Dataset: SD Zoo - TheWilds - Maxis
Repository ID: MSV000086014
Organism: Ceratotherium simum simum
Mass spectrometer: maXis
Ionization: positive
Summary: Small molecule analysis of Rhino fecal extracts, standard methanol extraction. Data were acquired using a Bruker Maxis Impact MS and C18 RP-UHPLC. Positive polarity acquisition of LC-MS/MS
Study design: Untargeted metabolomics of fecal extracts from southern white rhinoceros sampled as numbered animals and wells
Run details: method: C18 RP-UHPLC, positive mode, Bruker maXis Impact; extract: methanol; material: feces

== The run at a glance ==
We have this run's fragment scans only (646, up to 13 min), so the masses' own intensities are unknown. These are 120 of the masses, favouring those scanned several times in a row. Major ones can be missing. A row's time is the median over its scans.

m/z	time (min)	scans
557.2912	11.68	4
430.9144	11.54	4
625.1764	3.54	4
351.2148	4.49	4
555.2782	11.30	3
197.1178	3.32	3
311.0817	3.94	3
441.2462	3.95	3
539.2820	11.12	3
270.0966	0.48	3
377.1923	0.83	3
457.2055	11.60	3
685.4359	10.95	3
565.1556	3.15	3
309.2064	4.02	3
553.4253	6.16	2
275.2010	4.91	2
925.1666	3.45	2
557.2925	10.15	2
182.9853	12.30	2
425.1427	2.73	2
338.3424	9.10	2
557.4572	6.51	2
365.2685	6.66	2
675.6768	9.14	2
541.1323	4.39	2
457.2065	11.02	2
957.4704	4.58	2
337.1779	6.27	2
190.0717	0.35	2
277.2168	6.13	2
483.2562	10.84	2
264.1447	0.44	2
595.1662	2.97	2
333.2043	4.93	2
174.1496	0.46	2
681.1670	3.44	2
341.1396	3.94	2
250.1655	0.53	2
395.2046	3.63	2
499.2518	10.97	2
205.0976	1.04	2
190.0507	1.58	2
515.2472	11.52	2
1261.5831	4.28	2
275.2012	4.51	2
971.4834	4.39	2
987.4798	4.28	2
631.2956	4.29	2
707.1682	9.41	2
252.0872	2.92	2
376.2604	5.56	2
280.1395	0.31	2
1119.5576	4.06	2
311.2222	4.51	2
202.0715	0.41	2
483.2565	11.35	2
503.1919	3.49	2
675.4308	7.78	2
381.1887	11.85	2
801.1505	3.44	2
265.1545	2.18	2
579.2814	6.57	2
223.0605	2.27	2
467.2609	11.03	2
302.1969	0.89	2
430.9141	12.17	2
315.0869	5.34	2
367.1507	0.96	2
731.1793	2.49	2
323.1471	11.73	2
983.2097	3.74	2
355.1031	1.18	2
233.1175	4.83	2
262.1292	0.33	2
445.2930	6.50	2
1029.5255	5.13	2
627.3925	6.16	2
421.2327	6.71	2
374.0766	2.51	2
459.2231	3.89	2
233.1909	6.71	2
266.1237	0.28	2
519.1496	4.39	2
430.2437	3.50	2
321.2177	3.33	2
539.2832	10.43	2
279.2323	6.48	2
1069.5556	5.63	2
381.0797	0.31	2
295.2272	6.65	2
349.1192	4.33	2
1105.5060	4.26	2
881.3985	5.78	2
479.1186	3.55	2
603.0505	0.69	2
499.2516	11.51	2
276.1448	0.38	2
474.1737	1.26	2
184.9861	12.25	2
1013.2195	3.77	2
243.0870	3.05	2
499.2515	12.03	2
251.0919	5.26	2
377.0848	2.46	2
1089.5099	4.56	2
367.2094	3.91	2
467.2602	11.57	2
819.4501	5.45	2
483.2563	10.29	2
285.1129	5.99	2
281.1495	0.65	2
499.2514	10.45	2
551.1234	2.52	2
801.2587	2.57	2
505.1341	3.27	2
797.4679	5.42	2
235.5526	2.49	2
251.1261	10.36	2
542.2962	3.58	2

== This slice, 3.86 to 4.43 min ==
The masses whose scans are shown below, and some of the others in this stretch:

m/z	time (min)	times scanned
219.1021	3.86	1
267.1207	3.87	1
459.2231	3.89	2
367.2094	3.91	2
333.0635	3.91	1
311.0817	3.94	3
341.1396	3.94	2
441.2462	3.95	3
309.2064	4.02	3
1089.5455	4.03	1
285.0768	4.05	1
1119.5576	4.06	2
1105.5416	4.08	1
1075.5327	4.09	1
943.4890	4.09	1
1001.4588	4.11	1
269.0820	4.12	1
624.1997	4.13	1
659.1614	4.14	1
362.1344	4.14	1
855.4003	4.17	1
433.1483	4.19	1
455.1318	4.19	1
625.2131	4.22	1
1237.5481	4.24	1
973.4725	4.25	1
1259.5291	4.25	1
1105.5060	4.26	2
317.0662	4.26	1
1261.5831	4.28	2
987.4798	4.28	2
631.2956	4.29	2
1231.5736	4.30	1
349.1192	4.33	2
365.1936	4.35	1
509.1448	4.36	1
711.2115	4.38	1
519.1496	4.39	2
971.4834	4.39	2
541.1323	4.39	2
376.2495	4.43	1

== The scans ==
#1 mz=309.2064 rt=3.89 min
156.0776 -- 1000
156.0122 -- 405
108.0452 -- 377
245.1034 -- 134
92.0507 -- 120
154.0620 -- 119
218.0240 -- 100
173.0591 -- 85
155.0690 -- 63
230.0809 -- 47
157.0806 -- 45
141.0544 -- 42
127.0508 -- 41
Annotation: Best ion formula, uncertain: C18H29O4+. Another ion of the same compound would help confirm this.

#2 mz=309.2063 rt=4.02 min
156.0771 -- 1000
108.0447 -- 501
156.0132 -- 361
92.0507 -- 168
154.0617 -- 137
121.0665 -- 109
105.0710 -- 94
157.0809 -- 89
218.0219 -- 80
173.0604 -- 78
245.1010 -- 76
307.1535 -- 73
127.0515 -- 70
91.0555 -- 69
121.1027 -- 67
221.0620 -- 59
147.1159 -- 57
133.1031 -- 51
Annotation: Best ion formula, uncertain: C18H29O4+. A better scan would help confirm this.

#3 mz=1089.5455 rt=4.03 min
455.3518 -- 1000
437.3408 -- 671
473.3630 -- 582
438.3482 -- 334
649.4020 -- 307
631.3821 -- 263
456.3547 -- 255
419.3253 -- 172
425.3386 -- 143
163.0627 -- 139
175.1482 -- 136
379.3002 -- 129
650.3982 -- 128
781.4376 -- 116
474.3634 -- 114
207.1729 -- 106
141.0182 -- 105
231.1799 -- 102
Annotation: Best ion formula, uncertain: C53H85O23+. Another ion of the same compound would help confirm this.

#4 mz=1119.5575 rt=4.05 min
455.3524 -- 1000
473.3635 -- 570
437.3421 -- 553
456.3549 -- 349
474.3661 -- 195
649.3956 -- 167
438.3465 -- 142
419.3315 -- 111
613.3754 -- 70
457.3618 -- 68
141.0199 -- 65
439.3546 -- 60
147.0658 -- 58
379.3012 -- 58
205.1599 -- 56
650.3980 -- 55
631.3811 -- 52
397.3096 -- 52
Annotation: Composition C54H87O24+; not identified further. A better scan would help confirm this.

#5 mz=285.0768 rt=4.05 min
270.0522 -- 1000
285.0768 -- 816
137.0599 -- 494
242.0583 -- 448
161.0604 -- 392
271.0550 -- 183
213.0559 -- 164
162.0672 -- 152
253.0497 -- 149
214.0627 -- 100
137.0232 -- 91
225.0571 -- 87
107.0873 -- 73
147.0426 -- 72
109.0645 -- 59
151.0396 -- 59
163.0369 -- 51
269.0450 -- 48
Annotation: Ion C16H13O5+, likely [M+H]+ of C16H12O5; structure open.

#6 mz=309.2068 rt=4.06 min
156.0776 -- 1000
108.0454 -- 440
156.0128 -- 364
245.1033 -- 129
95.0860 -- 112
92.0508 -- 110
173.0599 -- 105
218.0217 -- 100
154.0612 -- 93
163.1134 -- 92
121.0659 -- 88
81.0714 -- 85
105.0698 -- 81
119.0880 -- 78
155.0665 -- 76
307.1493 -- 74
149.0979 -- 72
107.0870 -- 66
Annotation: Best ion formula, uncertain: C18H29O4+. A better scan would help confirm this. Some main peaks are unassigned, so the spectrum may be mixed.

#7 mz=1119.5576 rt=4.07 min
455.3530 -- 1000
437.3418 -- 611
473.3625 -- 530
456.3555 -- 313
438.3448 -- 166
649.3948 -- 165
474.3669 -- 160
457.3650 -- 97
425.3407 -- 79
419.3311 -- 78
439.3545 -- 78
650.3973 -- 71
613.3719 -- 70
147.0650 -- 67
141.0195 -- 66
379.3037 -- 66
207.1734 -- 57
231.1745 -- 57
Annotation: Composition C54H87O24+; not identified further. A better scan would help confirm this.

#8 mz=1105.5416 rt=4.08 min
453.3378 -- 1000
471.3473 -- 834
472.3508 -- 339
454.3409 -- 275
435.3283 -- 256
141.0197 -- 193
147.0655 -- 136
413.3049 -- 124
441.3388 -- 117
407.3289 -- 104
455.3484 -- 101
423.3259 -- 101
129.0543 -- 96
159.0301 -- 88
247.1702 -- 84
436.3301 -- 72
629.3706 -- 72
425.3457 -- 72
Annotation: [M+H]+ of C53H84O24; a weak lead is CC1OC(OC2C(OC3C(OC4CCC5(C)C(CCC6(C)C5CC=C5C7CC(C)(C(=O)OC8OC(CO)C(O)C(O)C8O)CC(O)C7(C)CCC56C)C4(C)CO)OC(C(=O)O)C(O)C3O)OCC(O)C2O)C(O)C(O)C1O or something close to it.

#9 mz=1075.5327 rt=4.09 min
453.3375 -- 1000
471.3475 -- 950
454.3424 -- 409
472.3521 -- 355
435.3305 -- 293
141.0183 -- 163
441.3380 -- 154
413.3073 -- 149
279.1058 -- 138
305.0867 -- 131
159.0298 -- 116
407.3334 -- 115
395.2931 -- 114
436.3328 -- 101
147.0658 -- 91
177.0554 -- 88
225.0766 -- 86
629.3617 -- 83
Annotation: Ion C52H83O23+, likely [M+H]+ of C52H82O23; structure open.

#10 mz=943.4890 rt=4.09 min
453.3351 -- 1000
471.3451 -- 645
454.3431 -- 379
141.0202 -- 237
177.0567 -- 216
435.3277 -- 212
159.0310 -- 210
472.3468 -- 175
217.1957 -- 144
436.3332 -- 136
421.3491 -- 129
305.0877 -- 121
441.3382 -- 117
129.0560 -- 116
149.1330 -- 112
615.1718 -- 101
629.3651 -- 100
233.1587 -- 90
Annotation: Composition C47H75O19+; not identified further. A better scan would help confirm this.

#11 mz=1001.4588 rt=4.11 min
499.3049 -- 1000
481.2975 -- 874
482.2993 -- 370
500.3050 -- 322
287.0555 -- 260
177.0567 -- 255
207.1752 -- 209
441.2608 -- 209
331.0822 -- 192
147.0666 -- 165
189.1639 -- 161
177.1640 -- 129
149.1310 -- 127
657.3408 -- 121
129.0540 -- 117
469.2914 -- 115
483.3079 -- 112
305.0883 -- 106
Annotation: Best ion formula, uncertain: C48H73O22+.
Peak assignments: 147.0666 C6H11O4+; 177.0567 C10H9O3+; 177.1640 C13H21+; 207.1752 C14H23O+; 287.0555 C15H11O6+; 305.0883 C12H17O9+; 331.0822 C17H15O7+; 441.2608 C34H33+; 469.2914 C36H37+; 481.2975 C30H41O5+; 483.3079 C37H39+; 499.3049 C37H39O+

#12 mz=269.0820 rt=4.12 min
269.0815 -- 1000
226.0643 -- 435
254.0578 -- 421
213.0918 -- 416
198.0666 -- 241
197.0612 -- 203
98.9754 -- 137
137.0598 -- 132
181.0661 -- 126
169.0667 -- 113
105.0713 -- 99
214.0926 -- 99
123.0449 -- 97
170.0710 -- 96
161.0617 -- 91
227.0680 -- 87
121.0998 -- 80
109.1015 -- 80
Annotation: Composition C16H13O4+; not identified further. Likely class: Isoflavonoids.
Ranked candidates for C16H12O4 [M+H]+: 0.35 isoformononetin, COc1ccc2c(=O)c(-c3ccc(O)cc3)coc2c1; 0.14 Formononetin, COc1ccc(-c2coc3cc(O)ccc3c2=O)cc1; 0.51 something else
Peak assignments: 105.0713 C8H9+; 123.0449 C7H7O2+; 137.0598 C8H9O2+; 169.0667 C12H9O+; 181.0661 C13H9O+ (C3H4O3 lost); 197.0612 C13H9O2+ (C3H4O2 lost); 213.0918 C14H13O2+ (C2O2 lost); 226.0643 C14H10O3+•; 254.0578 C15H10O4+•; 269.0815 C16H13O4+ (precursor)

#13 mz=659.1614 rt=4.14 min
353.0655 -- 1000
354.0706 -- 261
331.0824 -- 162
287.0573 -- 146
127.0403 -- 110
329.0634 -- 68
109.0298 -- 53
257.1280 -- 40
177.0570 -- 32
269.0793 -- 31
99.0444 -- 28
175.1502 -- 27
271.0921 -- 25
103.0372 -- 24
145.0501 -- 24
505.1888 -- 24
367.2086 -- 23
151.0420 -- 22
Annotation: [M+H]+ of C31H30O16; probably Rutarensin, COc1cc2cc(Oc3ccc4ccc(=O)oc4c3)c(=O)oc2cc1OC1OC(COC(=O)CC(C)(O)CC(=O)O)C(O)C(O)C1O or a near isomer.

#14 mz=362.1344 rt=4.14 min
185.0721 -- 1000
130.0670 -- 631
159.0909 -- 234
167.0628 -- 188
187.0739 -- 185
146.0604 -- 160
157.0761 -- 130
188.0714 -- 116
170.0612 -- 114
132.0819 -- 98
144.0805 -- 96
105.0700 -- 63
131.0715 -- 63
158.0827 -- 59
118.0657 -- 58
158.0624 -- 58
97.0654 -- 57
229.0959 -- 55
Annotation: Fragments with one fitting formula: 158.0827 C7H12NO3+, 132.0819 C9H10N+, 118.0657 C8H8N+, 105.0700 C8H9+, 97.0654 C6H9O+. Formula: undetermined. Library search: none.

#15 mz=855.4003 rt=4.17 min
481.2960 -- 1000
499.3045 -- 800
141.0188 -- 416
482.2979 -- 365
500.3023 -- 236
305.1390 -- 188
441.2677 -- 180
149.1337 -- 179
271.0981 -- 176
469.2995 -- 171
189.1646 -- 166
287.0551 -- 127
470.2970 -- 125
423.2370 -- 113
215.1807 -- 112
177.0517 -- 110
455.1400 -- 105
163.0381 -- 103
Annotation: Best ion formula, uncertain: C42H63O18+.
Peak assignments: 141.0188 C6H5O4+; 149.1337 C11H17+; 189.1646 C14H21+; 215.1807 C16H23+; 271.0981 C16H15O4+; 305.1390 C17H21O5+; 441.2677 C27H37O5+; 469.2995 C29H41O5+; 481.2960 C30H41O5+; 500.3023 C26H44O9+•

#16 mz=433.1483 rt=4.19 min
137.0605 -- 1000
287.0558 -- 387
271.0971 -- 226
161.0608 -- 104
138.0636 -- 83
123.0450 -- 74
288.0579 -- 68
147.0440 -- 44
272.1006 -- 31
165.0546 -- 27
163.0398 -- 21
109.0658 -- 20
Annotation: [M+H]+ of C22H24O9; probably Medicocarpin, COc1ccc2c(c1)OC1c3ccc(OC4OC(CO)C(O)C(O)C4O)cc3OCC21 or a near isomer.
Peak assignments: 123.0450 C7H7O2+; 137.0605 C8H9O2+; 147.0440 C9H7O2+; 161.0608 C10H9O2+; 271.0971 C16H15O4+; 287.0558 C15H11O6+

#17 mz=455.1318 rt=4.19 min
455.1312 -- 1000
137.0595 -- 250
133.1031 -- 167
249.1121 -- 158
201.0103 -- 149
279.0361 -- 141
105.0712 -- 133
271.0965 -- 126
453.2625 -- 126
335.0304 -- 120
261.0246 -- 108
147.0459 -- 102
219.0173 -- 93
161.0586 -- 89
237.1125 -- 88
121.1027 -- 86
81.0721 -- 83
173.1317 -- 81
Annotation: Comes out with scan 16, and together they fit one molecule, C22H24O9, as [M+H]+ there and [M+Na]+ here. From this scan alone: Fragments with one fitting formula: 121.1027 C9H13+, 105.0712 C8H9+. Formula: undetermined. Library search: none.

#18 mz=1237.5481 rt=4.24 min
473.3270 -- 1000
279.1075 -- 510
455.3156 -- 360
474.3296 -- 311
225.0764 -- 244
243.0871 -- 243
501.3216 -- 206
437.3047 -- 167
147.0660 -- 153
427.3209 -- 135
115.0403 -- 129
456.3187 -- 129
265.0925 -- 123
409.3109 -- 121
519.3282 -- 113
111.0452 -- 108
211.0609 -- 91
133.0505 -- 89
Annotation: Ion C57H89O29+, likely [M+H]+ of C57H88O29; structure open. Likely class: Prenol lipids.
Ranked candidates for C57H88O29 [M+H]+: 0.05 CC1OC(OC2C(OC(=O)C34CCC(C)(C)CC3C3=CCC5C6(C)CC(O)C(OC7OC(C(=O)O)C(O)C(O)C7O)C(C)(C(=O)O)C6CCC5(C)C3(C)CC4O)OCC(O)C2O)C(O)C(O)C1OC1OCC(O)C(OC2OCC(O)(CO)C2O)C1O (in silico); 0.04 CC1OC(OC2C(OC(=O)C34CCC(C)(C)CC3C3=CCC5C6(C)CC(O)C(OC7OC(C(=O)O)C(O)C(O)C7O)C(C)(C(=O)O)C6CCC5(C)C3(C)CC4O)OCC(O)C2O)C(O)C(OC2OCC(O)(CO)C2O)C1OC1OCC(O)C(O)C1O; 0.03 CC1OC(OC2C(OC(=O)C34CCC(C)(C)CC3C3=CCC5C6(C)CC(O)C(OC7OC(C(=O)O)C(O)C(O)C7O)C(C)(C(=O)O)C6CCC5(C)C3(C)CC4O)OCC(O)C2O)C(O)C(OC2OCC(O)C(O)C2O)C1OC1OCC(O)C(O)C1O; 0.88 something else
Peak assignments: 111.0452 C6H7O2+; 115.0403 C5H7O3+; 133.0505 C5H9O4+; 147.0660 C6H11O4+; 211.0609 C10H11O5+; 225.0764 C11H13O5+; 243.0871 C11H15O6+; 265.0925 C10H17O8+; 409.3109 C28H41O2+; 473.3270 C29H45O5+; 519.3282 C37H43O2+

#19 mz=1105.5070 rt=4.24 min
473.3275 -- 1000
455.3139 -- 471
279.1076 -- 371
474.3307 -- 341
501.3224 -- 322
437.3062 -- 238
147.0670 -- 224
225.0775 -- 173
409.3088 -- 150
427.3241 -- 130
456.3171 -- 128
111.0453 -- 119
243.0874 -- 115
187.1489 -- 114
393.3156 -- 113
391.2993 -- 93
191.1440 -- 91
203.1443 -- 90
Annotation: [M+H]+ of C52H80O25; a weak lead is CC1OC(OC2C(OC(=O)C34CCC(C)(C)CC3C3=CCC5C6(C)CC(O)C(OC7OC(C(=O)O)C(O)C(O)C7O)C(C)(C(=O)O)C6CCC5(C)C3(C)CC4O)OCC(O)C2O)C(O)C(O)C1OC1OCC(O)C(O)C1O or something close to it.
Ranked candidates for C52H80O25 [M+H]+: 0.26 CC1OC(OC2C(OC(=O)C34CCC(C)(C)CC3C3=CCC5C6(C)CC(O)C(OC7OC(C(=O)O)C(O)C(O)C7O)C(C)(C(=O)O)C6CCC5(C)C3(C)CC4O)OCC(O)C2O)C(O)C(O)C1OC1OCC(O)C(O)C1O; 0.06 CC1OC(OC2COC(OC3C(OC(=O)C45CCC(C)(C)CC4C4=CCC6C7(C)CC(O)C(OC8OC(C(=O)O)C(O)C(O)C8O)C(C)(C(=O)O)C7CCC6(C)C4(C)CC5O)OCC(O)C3O)C(O)C2O)C(O)C(O)C1O; 0.68 something else
Peak assignments: 111.0453 C6H7O2+; 147.0670 C6H11O4+; 187.1489 C14H19+; 191.1440 C13H19O+; 203.1443 C14H19O+; 225.0775 C11H13O5+; 243.0874 C11H15O6+; 427.3241 C28H43O3+; 437.3062 C29H41O3+; 473.3275 C29H45O5+; 501.3224 C30H45O6+

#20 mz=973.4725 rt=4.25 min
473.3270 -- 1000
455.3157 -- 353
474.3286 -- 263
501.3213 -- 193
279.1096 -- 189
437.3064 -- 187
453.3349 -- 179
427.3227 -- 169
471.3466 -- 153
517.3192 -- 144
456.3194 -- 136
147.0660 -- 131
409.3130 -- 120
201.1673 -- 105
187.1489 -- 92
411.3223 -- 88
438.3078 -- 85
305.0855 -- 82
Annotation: Formula: undetermined. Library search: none.

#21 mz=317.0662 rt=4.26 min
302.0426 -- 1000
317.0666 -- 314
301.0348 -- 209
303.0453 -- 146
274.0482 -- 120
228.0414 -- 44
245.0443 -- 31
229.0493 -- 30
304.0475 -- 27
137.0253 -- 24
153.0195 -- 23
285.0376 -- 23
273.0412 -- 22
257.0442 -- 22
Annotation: 3-O-methylquercetin, C16H12O7, [M+H]+, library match (level 2). SMILES COc1c(-c2ccc(O)c(O)c2)oc2cc(O)cc(O)c2c1=O.
Peak assignments: 153.0195 C7H5O4+; 273.0412 C14H9O6+ (C2H4O lost); 274.0482 C14H10O6+•; 301.0348 C15H9O7+ (CH4 lost); 302.0426 C15H10O7+•; 317.0666 C16H13O7+ (precursor)

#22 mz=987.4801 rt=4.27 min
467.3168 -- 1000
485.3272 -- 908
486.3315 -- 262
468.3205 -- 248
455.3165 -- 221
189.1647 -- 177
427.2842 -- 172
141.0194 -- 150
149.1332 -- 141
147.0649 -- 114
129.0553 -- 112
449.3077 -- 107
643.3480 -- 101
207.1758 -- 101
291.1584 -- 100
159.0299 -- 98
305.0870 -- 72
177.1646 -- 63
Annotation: Ion C48H75O21+, likely [M+H]+ of C48H74O21; structure open.
Peak assignments: 129.0553 C6H9O3+; 141.0194 C6H5O4+; 149.1332 C11H17+; 159.0299 C6H7O5+; 177.1646 C13H21+; 189.1647 C14H21+; 207.1758 C14H23O+; 449.3077 C30H41O3+; 455.3165 C29H43O4+; 467.3168 C30H43O4+; 485.3272 C30H45O5+

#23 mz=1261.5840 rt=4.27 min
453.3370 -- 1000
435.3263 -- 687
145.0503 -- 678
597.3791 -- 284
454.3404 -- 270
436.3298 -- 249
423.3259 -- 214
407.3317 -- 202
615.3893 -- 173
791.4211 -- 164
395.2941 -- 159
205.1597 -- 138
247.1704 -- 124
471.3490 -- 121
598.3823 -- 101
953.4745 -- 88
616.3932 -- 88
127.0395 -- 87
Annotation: [M+H-2H2O]+ of C60H96O30; a weak lead is Ladyginoside D, CC1(C)CCC2(C(=O)OC3OC(COC4OC(CO)C(OC5OC(CO)C(O)C(O)C5O)C(O)C4O)C(O)C(O)C3O)CCC3(C)C(=CCC4C5(C)CCC(OC6OC(C(=O)O)C(OC7OC(CO)C(O)C(O)C7O)C(O)C6O)C(C)(CO)C5CCC43C)C2C1 or something close to it.

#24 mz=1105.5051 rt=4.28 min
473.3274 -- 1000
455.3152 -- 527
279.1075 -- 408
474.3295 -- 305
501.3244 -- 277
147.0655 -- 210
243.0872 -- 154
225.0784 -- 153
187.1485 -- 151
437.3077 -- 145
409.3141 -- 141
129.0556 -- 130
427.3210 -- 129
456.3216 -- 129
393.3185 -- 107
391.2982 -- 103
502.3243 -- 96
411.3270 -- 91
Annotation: [M+H]+ of C52H80O25; a weak lead is CC1OC(OC2C(OC(=O)C34CCC(C)(C)CC3C3=CCC5C6(C)CC(O)C(OC7OC(C(=O)O)C(O)C(O)C7O)C(C)(C(=O)O)C6CCC5(C)C3(C)CC4O)OCC(O)C2O)C(O)C(O)C1OC1OCC(O)C(O)C1O or something close to it.
Ranked candidates for C52H80O25 [M+H]+: 0.26 CC1OC(OC2C(OC(=O)C34CCC(C)(C)CC3C3=CCC5C6(C)CC(O)C(OC7OC(C(=O)O)C(O)C(O)C7O)C(C)(C(=O)O)C6CCC5(C)C3(C)CC4O)OCC(O)C2O)C(O)C(O)C1OC1OCC(O)C(O)C1O; 0.06 CC1OC(OC2COC(OC3C(OC(=O)C45CCC(C)(C)CC4C4=CCC6C7(C)CC(O)C(OC8OC(C(=O)O)C(O)C(O)C8O)C(C)(C(=O)O)C7CCC6(C)C4(C)CC5O)OCC(O)C3O)C(O)C2O)C(O)C(O)C1O; 0.68 something else
Peak assignments: 129.0556 C6H9O3+; 147.0655 C6H11O4+; 187.1485 C14H19+; 243.0872 C11H15O6+; 393.3185 C28H41O+; 409.3141 C28H41O2+; 411.3270 C28H43O2+; 437.3077 C29H41O3+; 473.3274 C29H45O5+; 501.3244 C30H45O6+

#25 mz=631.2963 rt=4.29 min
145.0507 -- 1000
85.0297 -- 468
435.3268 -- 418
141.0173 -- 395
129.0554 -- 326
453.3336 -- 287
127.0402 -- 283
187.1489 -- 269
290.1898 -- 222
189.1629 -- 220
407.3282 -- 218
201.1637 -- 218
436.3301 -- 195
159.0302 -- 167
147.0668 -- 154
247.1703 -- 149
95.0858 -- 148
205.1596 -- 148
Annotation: Fragments with one fitting formula: 129.0554 C6H9O3+, 127.0402 C6H7O3+, 95.0858 C7H11+. Formula: undetermined. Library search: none.

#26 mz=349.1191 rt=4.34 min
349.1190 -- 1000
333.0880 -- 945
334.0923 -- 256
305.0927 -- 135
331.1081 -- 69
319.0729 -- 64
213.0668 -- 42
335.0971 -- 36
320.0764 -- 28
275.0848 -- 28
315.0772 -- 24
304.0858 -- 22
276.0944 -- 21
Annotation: Ion C20H17N2O4+, likely [M+H]+ of C20H16N2O4; structure open.
Peak assignments: 213.0668 C12H9N2O2+; 305.0927 C18H13N2O3+ (C2H4O lost); 319.0729 C18H11N2O4+ (C2H6 lost); 333.0880 C19H13N2O4+ (CH4 lost); 349.1190 C20H17N2O4+ (precursor)

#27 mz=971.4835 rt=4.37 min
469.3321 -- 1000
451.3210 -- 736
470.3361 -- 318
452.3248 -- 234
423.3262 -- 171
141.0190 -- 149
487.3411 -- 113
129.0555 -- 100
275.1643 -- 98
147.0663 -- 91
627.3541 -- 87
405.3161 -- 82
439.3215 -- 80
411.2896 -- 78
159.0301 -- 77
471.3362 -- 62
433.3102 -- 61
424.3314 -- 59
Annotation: Composition C48H75O20+; not identified further. A better scan would help confirm this.

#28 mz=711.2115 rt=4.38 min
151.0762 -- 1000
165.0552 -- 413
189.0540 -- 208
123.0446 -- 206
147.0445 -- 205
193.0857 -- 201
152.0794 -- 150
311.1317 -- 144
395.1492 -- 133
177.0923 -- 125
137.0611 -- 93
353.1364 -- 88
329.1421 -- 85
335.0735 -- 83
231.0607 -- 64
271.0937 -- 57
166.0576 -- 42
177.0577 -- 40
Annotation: Fragments with one fitting formula: 137.0611 C8H9O2+, 123.0446 C7H7O2+. Formula: undetermined. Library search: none.

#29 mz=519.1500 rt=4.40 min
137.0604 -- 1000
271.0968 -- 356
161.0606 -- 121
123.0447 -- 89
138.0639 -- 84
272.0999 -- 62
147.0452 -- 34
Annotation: [M+H]+ of C25H26O12; probably 6'-Malonyl-3-Glu Medicarpin (NMR), COc1ccc2c(c1)OC1c3ccc(OC4OC(COC(=O)CC(=O)O)C(O)C(O)C4O)cc3OCC21 or a near isomer.
Peak assignments: 123.0447 C7H7O2+; 137.0604 C8H9O2+; 161.0606 C10H9O2+

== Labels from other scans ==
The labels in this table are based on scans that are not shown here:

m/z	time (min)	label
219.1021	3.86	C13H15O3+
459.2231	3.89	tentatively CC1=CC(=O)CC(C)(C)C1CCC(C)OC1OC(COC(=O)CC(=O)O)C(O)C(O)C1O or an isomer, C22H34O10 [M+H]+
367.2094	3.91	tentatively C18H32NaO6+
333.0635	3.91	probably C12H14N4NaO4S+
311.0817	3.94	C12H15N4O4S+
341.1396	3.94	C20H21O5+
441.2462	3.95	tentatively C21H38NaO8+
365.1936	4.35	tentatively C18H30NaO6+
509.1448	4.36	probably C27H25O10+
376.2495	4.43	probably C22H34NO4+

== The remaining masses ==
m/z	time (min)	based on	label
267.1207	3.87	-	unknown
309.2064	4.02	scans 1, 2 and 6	tentatively C18H29O4+
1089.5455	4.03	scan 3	tentatively C53H85O23+
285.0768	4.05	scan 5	probably C16H12O5 [M+H]+
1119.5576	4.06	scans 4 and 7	probably C54H87O24+
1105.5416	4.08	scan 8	tentatively CC1OC(OC2C(OC3C(OC4CCC5(C)C(CCC6(C)C5CC=C5C7CC(C)(C(=O)OC8OC(CO)C(O)C(O)C8O)CC(O)C7(C)CCC56C)C4(C)CO)OC(C(=O)O)C(O)C3O)OCC(O)C2O)C(O)C(O)C1O or an isomer, C53H84O24 [M+H]+
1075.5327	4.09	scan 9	probably C52H82O23 [M+H]+
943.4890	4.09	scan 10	probably C47H75O19+
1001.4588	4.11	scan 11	tentatively C48H73O22+
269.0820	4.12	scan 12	C16H13O4+
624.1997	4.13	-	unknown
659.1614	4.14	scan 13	likely Rutarensin or an isomer, C31H30O16 [M+H]+
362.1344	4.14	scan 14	unknown
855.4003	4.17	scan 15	tentatively C42H63O18+
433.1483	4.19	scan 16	likely Medicocarpin or an isomer, C22H24O9 [M+H]+
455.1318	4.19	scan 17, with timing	probably [M+Na]+ of the molecule that gives 433.1483 (likely Medicocarpin or an isomer)
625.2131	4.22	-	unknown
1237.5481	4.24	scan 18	probably C57H88O29 [M+H]+
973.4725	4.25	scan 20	unknown
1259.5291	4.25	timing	probably [M+Na]+ of the molecule that gives 1237.5481 (C57H88O29)
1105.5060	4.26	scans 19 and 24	tentatively CC1OC(OC2C(OC(=O)C34CCC(C)(C)CC3C3=CCC5C6(C)CC(O)C(OC7OC(C(=O)O)C(O)C(O)C7O)C(C)(C(=O)O)C6CCC5(C)C3(C)CC4O)OCC(O)C2O)C(O)C(O)C1OC1OCC(O)C(O)C1O or an isomer, C52H80O25 [M+H]+
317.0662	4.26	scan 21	putatively 3-O-methylquercetin, C16H12O7 [M+H]+
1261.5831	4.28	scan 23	tentatively Ladyginoside D or an isomer, C60H96O30 [M+H-2H2O]+
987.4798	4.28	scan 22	probably C48H74O21 [M+H]+
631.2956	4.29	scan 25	unknown
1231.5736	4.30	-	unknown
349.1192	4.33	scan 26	probably C20H16N2O4 [M+H]+
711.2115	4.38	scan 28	unknown
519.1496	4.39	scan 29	likely 6'-Malonyl-3-Glu Medicarpin (NMR) or an isomer, C25H26O12 [M+H]+
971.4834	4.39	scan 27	probably C48H75O20+
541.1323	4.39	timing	probably [M+Na]+ of the molecule that gives 519.1496 (likely 6'-Malonyl-3-Glu Medicarpin (NMR) or an isomer)

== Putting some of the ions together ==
- At 4.19 min, 2 masses probably come from one molecule, likely Medicocarpin or an isomer (C22H24O9): 433.1483 [M+H]+ and 455.1318 [M+Na]+.
- At 4.24 min, 2 masses probably come from one molecule, C57H88O29: 1237.5481 [M+H]+ and 1259.5291 [M+Na]+.
- At 4.39 min, 2 masses probably come from one molecule, likely 6'-Malonyl-3-Glu Medicarpin (NMR) or an isomer (C25H26O12): 519.1496 [M+H]+ and 541.1323 [M+Na]+.